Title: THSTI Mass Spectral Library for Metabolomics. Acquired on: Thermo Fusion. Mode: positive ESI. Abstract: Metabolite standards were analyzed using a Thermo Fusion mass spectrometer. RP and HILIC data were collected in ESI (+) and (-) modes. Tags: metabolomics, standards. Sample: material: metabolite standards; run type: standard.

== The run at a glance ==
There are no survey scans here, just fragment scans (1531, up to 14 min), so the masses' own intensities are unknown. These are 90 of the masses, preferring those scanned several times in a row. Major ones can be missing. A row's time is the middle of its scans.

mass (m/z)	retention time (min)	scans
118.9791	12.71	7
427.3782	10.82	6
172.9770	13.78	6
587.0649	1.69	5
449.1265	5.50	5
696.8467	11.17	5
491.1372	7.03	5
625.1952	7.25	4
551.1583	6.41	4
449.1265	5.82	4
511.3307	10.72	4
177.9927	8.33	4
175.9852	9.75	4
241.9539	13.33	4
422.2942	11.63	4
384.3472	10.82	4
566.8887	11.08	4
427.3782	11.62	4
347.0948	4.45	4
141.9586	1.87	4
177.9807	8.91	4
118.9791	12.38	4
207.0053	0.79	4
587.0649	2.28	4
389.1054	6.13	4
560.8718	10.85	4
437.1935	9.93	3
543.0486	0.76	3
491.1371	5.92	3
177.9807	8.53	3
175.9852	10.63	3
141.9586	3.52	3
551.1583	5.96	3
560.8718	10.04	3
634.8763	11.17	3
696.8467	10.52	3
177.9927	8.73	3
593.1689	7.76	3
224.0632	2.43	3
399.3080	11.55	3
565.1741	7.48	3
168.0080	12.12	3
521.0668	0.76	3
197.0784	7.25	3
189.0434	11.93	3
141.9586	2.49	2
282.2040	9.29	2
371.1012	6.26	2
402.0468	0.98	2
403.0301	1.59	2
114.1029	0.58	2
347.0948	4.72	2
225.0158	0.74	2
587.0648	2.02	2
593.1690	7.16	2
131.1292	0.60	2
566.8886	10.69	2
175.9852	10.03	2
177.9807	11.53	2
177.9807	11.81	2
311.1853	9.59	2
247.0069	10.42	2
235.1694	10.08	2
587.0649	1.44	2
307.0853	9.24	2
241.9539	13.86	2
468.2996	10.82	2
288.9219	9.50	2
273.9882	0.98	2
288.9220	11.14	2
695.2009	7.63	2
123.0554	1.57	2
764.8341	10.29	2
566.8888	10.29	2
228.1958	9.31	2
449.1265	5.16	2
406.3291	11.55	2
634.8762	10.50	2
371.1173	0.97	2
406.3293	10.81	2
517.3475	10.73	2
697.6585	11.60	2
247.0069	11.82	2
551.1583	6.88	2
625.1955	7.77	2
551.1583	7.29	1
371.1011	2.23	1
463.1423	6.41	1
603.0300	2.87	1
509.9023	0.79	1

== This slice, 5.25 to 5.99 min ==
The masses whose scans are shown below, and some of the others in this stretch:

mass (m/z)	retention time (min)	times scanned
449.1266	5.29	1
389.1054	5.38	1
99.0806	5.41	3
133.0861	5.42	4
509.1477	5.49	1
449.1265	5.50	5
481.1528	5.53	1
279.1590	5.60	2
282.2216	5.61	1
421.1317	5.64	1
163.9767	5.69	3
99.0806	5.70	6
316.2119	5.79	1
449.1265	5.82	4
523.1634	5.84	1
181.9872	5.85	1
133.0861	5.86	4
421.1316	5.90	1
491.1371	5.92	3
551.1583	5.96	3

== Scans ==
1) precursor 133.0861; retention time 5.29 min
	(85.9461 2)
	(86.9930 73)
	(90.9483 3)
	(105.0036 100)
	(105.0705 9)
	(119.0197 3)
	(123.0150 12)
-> Best ion formula, uncertain: C6H13O3+. Some main peaks are unassigned, so the spectrum may be mixed.

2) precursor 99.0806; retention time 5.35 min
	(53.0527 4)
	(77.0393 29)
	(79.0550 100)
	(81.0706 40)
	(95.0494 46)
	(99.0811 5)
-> C6H11O+; most likely C6H10O as [M+H]+. No structure assigned.

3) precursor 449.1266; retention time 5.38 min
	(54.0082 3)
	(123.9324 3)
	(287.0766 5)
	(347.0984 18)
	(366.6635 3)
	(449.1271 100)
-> C16H26NaO13+; most likely C16H26O13 as [M+Na]+. No structure assigned. Estimated probability 0.72. Likely class: Organooxygen compounds.
Fragment ions: 287.0766 = C12H15O8+; 347.0984 = C14H19O10+; 449.1271 = C16H26NaO13+ (precursor)
Possible structures for C16H26O13 [M+Na]+ (probability): COC(=O)C1(C)OC2OC(CO)C(OC3OC(CO)C(O)C(O)C3O)C(O)C2O1, p=28%; O=C1CC(OC2OC(CO)C(OC3OC(CO)C(O)C(O)C3O)C(O)C2O)CO1, p=5%; other, p=67%

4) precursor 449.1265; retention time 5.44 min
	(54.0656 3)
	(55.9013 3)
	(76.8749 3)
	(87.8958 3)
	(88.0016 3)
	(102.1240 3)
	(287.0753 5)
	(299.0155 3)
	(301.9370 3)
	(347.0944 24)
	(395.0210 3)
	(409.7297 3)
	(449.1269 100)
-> Best ion formula, uncertain: C16H26NaO13+.

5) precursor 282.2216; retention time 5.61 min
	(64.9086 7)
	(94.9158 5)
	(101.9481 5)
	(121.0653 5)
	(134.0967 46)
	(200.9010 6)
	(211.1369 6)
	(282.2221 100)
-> C20H28N+; most likely C20H27N as [M+H]+. No structure assigned. Estimated probability 0.82.
Fragment ions: 134.0967 = C9H12N+; 282.2221 = C20H28N+ (precursor)

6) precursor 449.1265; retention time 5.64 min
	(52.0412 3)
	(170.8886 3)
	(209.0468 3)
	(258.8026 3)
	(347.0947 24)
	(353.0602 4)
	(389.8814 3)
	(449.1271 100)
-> Tentative formulas, best first: C25H22ClN2O4+ 0.14.

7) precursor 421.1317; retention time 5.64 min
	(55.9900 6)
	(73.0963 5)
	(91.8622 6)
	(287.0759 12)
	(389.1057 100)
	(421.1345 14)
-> Mass differences fit CH4O to 389.1057. Tentative formulas, best first: C15H26NaO12+ 0.47.

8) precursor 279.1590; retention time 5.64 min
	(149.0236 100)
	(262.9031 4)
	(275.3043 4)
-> C16H23O4+; most likely C16H22O4 as [M+H]+. No structure assigned. Estimated probability 0.83.
Fragment ions: 149.0236 = C8H5O3+
Possible structures for C16H22O4 [M+H]+ (probability): Dibutyl phthalate, CCCCOC(=O)c1ccccc1C(=O)OCCCC, p=34%; Diisobutyl phthalate, CC(C)COC(=O)c1ccccc1C(=O)OCC(C)C, p=7%; Octyl hydrogen phthalate, CCCCCCCCOC(=O)c1ccccc1C(=O)O, p=5%; other, p=54%

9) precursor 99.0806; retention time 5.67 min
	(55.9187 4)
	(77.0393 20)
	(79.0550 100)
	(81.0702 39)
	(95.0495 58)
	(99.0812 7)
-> C6H11O+; most likely C6H10O as [M+H]+. No structure assigned.

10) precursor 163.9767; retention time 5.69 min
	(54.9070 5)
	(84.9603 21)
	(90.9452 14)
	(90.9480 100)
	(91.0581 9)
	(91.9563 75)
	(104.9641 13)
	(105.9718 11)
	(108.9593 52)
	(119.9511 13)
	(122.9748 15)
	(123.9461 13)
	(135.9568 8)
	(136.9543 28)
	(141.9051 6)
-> Reads as inorganic or metal-containing ion. Estimated probability 0.80.

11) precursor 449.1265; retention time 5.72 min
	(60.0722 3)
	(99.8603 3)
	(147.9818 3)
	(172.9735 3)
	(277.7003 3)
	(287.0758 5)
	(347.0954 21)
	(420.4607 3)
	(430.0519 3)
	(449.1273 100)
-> Best ion formula, uncertain: C16H26NaO13+. Estimated probability 0.68.
Fragment ions: 287.0758 = C12H15O8+; 347.0954 = C12H20NaO10+; 449.1273 = C16H26NaO13+ (precursor)
Possible structures for C16H26O13 [M+Na]+ (probability): COC(=O)C1(C)OC2OC(CO)C(OC3OC(CO)C(O)C(O)C3O)C(O)C2O1, p=20%; O=C1CC(OC2OC(CO)C(OC3OC(CO)C(O)C(O)C3O)C(O)C2O)CO1, p=5%; other, p=75%

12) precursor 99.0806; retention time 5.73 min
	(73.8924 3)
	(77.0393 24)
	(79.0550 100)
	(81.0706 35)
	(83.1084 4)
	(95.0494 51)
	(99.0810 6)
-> C6H11O+; most likely C6H10O as [M+H]+. No structure assigned.

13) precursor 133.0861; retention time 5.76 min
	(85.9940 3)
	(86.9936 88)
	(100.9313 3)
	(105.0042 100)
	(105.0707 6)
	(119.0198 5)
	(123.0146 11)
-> Best ion formula, uncertain: C6H13O3+. Some main peaks are unassigned, so the spectrum may be mixed.

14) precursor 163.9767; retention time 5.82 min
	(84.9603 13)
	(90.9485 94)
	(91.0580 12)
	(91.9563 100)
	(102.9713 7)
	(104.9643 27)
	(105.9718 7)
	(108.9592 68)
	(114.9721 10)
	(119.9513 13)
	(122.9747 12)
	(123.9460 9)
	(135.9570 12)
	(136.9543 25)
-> Reads as inorganic or metal-containing ion. Estimated probability 0.80.

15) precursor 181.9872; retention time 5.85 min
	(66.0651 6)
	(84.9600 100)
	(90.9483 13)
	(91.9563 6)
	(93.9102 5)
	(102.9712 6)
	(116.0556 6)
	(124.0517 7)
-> Reads as inorganic or metal-containing ion. A better scan would help confirm this. Estimated probability 0.78.

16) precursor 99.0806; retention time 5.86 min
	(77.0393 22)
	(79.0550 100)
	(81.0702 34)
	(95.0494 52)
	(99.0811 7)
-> C6H11O+; most likely C6H10O as [M+H]+. No structure assigned.

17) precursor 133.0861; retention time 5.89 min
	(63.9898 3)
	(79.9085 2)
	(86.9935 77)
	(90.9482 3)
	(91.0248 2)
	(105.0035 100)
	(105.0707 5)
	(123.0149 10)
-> Best ion formula, uncertain: C6H13O3+. Some main peaks are unassigned, so the spectrum may be mixed.

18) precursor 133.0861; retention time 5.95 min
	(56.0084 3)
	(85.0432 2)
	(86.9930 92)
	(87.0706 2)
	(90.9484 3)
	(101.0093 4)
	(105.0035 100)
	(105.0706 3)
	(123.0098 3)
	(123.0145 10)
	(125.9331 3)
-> Best ion formula, uncertain: C6H13O3+. Some main peaks are unassigned, so the spectrum may be mixed.

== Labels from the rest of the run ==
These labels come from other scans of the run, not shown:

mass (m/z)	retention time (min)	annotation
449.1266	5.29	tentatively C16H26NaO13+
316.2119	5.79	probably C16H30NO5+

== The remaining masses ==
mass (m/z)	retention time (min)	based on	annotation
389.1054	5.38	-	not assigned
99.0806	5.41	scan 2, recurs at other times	probably C6H10O [M+H]+ (perhaps background, or a peak's tail)
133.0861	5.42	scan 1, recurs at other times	tentatively C6H13O3+ (the spectrum may be mixed) (perhaps background, or a peak's tail)
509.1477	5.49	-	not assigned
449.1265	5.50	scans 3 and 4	probably C16H26O13 [M+Na]+
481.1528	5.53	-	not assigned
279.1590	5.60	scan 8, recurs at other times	probably C16H22O4 [M+H]+ (perhaps background, or a peak's tail)
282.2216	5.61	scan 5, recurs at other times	probably C20H27N [M+H]+ (perhaps background, or a peak's tail)
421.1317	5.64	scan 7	not assigned
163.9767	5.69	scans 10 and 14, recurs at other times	probably an inorganic or metal-containing ion (perhaps background, or a peak's tail)
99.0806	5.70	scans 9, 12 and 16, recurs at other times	probably C6H10O [M+H]+ (perhaps background, or a peak's tail)
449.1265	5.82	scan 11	tentatively C16H26NaO13+
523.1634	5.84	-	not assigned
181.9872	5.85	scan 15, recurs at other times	probably an inorganic or metal-containing ion (perhaps background, or a peak's tail)
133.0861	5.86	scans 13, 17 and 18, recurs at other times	tentatively C6H13O3+ (the spectrum may be mixed) (perhaps background, or a peak's tail)
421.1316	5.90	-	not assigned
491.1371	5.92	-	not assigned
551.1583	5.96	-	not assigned